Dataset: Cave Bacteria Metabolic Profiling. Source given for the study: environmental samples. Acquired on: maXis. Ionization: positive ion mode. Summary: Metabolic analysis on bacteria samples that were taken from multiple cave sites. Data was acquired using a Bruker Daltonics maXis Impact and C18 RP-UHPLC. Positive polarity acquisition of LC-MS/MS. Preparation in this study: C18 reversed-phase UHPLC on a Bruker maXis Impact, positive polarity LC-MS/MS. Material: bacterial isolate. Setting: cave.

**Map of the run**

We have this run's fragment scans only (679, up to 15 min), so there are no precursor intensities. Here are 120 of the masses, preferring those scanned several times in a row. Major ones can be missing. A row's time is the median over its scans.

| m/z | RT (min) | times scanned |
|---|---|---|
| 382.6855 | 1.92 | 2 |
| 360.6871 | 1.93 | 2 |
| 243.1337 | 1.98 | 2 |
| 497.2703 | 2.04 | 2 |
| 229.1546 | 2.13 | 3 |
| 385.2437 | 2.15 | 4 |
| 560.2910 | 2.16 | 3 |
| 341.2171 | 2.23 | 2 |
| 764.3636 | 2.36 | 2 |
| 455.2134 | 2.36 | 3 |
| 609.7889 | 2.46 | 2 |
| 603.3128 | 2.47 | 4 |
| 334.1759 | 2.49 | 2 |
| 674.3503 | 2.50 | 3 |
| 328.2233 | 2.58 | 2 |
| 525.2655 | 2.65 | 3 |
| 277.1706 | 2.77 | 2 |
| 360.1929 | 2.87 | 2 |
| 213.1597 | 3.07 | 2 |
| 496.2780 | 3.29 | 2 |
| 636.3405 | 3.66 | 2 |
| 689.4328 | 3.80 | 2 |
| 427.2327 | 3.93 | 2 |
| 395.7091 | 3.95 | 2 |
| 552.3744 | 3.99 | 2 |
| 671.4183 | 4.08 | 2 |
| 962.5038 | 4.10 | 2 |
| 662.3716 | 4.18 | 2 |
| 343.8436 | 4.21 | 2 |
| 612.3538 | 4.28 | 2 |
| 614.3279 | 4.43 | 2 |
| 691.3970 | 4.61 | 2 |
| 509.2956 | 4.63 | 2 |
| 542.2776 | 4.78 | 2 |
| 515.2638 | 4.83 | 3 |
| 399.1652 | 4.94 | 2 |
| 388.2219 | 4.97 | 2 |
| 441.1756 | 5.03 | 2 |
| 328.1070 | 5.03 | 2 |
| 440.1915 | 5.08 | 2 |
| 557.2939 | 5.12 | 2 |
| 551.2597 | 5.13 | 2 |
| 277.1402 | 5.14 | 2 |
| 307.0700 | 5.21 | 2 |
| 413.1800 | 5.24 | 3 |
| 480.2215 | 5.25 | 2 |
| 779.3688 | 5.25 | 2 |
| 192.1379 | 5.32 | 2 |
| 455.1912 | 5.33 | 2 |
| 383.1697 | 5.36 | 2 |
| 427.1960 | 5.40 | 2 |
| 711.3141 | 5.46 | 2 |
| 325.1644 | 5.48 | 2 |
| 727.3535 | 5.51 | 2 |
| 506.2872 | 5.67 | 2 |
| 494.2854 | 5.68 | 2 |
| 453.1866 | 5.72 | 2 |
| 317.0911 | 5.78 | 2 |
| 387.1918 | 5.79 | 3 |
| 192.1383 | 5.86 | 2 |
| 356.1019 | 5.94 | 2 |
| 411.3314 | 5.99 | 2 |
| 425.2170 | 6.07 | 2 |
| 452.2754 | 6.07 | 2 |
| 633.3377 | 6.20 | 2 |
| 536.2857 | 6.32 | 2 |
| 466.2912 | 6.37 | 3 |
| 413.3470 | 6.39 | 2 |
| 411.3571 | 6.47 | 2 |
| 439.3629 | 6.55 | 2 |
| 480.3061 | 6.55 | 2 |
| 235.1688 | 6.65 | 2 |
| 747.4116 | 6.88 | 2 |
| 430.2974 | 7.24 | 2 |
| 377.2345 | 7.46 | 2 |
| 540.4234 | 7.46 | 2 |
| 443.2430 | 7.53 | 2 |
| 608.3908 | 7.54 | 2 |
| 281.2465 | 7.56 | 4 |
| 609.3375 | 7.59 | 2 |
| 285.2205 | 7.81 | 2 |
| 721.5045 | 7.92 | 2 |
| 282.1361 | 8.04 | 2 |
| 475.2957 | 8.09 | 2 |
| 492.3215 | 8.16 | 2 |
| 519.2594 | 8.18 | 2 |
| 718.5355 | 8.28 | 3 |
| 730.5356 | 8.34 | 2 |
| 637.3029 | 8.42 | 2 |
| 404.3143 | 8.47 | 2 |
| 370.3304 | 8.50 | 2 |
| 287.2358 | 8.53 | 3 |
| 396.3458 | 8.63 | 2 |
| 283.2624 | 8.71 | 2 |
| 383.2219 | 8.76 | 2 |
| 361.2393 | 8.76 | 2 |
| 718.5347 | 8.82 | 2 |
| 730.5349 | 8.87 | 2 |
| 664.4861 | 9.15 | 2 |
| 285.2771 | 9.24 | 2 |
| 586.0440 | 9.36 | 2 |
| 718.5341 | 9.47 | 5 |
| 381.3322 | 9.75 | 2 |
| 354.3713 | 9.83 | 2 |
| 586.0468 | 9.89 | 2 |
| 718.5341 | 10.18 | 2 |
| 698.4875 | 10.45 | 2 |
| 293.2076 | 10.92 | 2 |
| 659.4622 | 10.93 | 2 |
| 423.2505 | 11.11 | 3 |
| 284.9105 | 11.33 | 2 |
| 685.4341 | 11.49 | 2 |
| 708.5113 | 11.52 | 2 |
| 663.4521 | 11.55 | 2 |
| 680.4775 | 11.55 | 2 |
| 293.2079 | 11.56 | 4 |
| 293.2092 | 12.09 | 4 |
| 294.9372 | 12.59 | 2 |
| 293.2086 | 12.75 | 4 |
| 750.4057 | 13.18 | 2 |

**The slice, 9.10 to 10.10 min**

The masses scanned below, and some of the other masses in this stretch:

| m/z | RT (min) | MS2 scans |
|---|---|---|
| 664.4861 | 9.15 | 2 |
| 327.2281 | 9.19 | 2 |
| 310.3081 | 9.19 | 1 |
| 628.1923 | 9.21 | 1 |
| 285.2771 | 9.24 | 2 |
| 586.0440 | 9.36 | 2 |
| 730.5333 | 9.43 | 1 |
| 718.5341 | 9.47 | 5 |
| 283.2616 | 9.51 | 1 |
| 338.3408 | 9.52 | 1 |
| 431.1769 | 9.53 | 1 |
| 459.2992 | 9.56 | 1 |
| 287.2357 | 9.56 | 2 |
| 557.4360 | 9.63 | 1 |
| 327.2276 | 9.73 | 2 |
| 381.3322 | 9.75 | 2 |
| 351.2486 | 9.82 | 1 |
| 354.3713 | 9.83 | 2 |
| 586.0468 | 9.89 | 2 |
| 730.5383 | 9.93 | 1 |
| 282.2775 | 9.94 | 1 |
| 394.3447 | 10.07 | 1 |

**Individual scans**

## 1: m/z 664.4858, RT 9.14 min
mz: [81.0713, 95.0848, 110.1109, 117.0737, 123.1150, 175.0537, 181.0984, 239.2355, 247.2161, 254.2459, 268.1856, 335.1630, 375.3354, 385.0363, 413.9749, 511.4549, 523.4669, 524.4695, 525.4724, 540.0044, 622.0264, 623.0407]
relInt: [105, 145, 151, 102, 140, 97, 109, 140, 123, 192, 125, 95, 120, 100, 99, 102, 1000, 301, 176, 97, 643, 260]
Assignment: Likely the lipid PE 30:0 (C35H70NO8P, [M+H]+). A better scan would help confirm this.
Assigned peaks:
254.2459 C16H32NO+
239.2355 C16H31O+
181.0984 C7H18O3P+
123.1150 C9H15+
95.0848 C7H11+
81.0713 C6H9+

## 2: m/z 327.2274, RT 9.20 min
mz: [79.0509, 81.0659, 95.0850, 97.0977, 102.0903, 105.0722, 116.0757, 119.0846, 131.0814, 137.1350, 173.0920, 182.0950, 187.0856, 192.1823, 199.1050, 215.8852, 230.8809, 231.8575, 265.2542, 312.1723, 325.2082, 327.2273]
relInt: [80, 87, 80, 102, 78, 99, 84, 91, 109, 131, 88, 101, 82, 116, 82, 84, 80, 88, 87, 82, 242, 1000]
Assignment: Tentative composition C20H32NaO2+. This ion alone may not settle the call.

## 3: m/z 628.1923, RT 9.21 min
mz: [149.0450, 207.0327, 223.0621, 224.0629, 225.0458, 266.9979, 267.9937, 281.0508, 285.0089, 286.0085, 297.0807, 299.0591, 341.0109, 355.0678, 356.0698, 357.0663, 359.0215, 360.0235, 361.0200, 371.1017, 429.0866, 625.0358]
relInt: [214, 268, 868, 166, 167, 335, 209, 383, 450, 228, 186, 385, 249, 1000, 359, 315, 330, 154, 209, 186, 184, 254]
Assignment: No annotation.

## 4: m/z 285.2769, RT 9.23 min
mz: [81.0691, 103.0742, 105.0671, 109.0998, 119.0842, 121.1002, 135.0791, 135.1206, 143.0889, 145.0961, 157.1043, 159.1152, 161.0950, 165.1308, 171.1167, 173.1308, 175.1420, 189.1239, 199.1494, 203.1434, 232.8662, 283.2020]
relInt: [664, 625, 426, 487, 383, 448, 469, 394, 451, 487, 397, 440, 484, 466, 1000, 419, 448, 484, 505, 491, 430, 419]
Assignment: Tentative composition C18H37O2+. A better scan would help confirm this. Much of the strong signal is not assigned to this ion.

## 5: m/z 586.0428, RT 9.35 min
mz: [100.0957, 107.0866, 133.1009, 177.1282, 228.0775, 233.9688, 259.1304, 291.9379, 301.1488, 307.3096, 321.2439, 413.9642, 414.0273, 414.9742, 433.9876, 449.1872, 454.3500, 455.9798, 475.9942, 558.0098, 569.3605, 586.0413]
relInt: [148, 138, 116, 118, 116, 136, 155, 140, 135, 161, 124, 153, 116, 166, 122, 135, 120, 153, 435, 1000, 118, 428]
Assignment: Precursor loses C2H4 to 558.0098. Small ions: 107.0866 C8H11+.

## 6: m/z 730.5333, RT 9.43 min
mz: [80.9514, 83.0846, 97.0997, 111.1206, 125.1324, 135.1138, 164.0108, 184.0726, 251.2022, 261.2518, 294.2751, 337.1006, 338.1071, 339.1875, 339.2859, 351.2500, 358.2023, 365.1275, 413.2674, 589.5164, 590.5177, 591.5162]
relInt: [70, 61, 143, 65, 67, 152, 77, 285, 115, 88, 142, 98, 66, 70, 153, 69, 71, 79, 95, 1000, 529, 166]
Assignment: Tentative composition C40H77NO8P+.
Assigned peaks:
590.5177 C37H68NO4+
589.5164 C38H69O4+
413.2674 C19H42O7P+
351.2500 C21H35O4+
339.2859 C21H39O3+
251.2022 C16H27O2+
184.0726 C5H15NO4P+
164.0108 C4H7NO4P+
125.1324 C9H17+
97.0997 C7H13+
83.0846 C6H11+

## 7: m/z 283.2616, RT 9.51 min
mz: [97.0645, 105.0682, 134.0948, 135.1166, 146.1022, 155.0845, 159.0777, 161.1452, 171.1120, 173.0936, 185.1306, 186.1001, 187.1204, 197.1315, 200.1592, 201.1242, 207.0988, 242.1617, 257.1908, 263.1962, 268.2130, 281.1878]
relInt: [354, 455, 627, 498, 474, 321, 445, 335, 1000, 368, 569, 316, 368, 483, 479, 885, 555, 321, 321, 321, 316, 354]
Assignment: Tentative composition C18H35O2+. A better scan would help confirm this. Much of the strong signal is not assigned to this ion.

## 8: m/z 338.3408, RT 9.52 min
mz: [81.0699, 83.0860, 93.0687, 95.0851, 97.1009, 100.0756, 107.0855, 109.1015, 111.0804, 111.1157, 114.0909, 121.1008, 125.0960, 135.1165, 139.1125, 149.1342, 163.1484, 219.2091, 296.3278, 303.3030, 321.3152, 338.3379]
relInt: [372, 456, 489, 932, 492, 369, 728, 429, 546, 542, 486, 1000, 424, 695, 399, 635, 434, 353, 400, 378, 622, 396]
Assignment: C22H44NO+; most likely C22H43NO as [M+H]+. No structure assigned.
Assigned peaks:
321.3152 C22H41O+
303.3030 C22H39+
163.1484 C12H19+
149.1342 C11H17+
139.1125 C9H15O+
135.1165 C10H15+
125.0960 C8H13O+
121.1008 C9H13+
114.0909 C6H12NO+
111.1157 C8H15+
111.0804 C7H11O+
109.1015 C8H13+
107.0855 C8H11+
100.0756 C5H10NO+
97.1009 C7H13+
95.0851 C7H11+
93.0687 C7H9+
83.0860 C6H11+
81.0699 C6H9+

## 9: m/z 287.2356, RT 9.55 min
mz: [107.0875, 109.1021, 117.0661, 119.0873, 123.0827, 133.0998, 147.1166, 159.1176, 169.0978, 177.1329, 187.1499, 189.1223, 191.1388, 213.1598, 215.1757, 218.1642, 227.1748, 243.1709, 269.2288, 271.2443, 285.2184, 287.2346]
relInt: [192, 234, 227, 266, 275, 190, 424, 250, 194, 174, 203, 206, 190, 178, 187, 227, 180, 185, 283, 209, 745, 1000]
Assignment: Tentative composition C20H31O+.

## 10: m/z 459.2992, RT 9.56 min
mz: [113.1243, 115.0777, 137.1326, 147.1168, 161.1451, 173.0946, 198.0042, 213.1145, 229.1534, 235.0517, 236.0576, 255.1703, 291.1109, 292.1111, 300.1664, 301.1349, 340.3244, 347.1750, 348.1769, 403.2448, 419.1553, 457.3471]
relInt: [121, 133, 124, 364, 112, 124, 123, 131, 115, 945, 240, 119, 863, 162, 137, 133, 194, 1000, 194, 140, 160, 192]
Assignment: [M+Na]+ of C28H40N2O2; best candidate, uncertain: Bialamicol, C=CCc1cc(-c2cc(CC=C)c(O)c(CN(CC)CC)c2)cc(CN(CC)CC)c1O. A better scan would help confirm this.
Chance of each structure for C28H40N2O2 [M+Na]+:
53% Bialamicol, C=CCc1cc(-c2cc(CC=C)c(O)c(CN(CC)CC)c2)cc(CN(CC)CC)c1O
47% other
Assigned peaks:
347.1750 C20H24N2NaO2+
301.1349 C18H18N2NaO+
291.1109 C16H16N2NaO2+
255.1703 C16H24NaO+
147.1168 C11H15+
137.1326 C10H17+

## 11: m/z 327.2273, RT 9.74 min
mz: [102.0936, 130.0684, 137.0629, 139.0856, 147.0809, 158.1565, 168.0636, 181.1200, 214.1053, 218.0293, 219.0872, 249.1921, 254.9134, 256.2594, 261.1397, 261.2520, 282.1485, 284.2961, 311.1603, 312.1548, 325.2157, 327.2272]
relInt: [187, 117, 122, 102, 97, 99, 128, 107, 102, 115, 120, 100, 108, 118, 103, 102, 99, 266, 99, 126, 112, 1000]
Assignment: Tentative composition C20H32NaO2+. This ion alone may not settle the call.

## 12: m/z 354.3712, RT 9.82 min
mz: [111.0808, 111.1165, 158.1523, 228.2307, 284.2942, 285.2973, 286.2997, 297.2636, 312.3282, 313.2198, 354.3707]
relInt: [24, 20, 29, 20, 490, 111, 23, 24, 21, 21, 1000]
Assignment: Likely amylamine-C18:0, CCCCCCCCCCCCCCCCCC(=O)NCCCCC or a close isomer (C23H47NO, [M+H]+).
Chance of each structure for C23H47NO [M+H]+:
14% amylamine-C18:0, CCCCCCCCCCCCCCCCCC(=O)NCCCCC
11% N-(3-methylbutyl)octadecanamide, CCCCCCCCCCCCCCCCCC(=O)NCCC(C)C
75% other
Assigned peaks:
354.3707 C23H48NO+ precursor
312.3282 C20H42NO+
284.2942 C18H38NO+
228.2307 C14H30NO+
158.1523 C9H20NO+
111.1165 C8H15+
111.0808 C7H11O+

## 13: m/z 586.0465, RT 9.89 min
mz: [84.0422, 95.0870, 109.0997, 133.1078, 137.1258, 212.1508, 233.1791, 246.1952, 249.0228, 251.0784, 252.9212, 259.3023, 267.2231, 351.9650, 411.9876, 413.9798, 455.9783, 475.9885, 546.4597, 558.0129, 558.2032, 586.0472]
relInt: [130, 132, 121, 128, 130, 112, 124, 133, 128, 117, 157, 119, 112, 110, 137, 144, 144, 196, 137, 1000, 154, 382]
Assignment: Precursor loses C2H4 to 558.0129. Small ions: 95.0870 C7H11+.

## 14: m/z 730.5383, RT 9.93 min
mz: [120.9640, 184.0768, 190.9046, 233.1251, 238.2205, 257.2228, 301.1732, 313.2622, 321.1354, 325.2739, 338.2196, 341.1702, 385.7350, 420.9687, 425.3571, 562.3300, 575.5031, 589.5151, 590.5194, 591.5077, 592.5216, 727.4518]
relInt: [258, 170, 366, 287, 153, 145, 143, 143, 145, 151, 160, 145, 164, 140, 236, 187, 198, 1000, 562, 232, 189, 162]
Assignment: Tentative composition C40H77NO8P+.
Assigned peaks:
575.5031 C37H67O4+
325.2739 C20H37O3+
184.0768 C12H10NO+

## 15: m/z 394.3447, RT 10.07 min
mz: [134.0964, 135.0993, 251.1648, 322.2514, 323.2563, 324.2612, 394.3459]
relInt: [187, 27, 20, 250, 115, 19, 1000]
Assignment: [M+H]+ of C28H43N; best candidate, uncertain: DODPA, CC(C)(C)CC(C)(C)c1ccc(Nc2ccc(C(C)(C)CC(C)(C)C)cc2)cc1. Likely class: Benzene and substituted derivatives.
Chance of each structure for C28H43N [M+H]+:
69% DODPA, CC(C)(C)CC(C)(C)c1ccc(Nc2ccc(C(C)(C)CC(C)(C)C)cc2)cc1
12% CCCCCC(C)(C)c1ccc(Nc2ccc(C(C)(C)CCCCC)cc2)cc1
4% CCC(C)(C)C(C)(C)c1ccc(Nc2ccc(C(C)(C)C(C)(C)CC)cc2)cc1
15% other
Assigned peaks:
394.3459 C28H44N+ precursor
322.2514 C23H32N+
134.0964 C9H12N+

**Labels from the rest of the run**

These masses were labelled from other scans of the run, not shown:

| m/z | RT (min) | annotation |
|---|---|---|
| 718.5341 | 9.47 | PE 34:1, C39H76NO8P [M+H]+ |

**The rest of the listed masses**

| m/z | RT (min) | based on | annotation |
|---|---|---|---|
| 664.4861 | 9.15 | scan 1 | likely PE 30:0, C35H70NO8P [M+H]+ |
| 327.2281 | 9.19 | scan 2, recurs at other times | tentatively C20H32NaO2+ (perhaps background, or a peak's tail) |
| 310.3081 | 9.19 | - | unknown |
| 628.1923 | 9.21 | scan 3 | unknown |
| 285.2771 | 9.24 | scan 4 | tentatively C18H37O2+ (the spectrum may be mixed) |
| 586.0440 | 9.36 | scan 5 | unknown |
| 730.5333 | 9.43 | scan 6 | tentatively C40H77NO8P+ |
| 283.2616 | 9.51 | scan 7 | tentatively C18H35O2+ (the spectrum may be mixed) |
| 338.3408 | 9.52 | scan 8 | probably C22H43NO [M+H]+ |
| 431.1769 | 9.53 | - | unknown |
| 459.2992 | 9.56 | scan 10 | tentatively Bialamicol, C28H40N2O2 [M+Na]+ |
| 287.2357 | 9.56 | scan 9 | tentatively C20H31O+ |
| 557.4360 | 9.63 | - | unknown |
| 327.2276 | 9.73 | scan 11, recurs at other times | tentatively C20H32NaO2+ (perhaps background, or a peak's tail) |
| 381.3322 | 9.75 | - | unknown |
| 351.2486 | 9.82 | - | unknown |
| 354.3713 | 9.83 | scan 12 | likely amylamine-C18:0 or an isomer, C23H47NO [M+H]+ |
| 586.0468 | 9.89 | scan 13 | unknown |
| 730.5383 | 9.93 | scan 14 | tentatively C40H77NO8P+ |
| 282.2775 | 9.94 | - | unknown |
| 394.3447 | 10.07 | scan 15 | tentatively DODPA, C28H43N [M+H]+, usually a lab contaminant |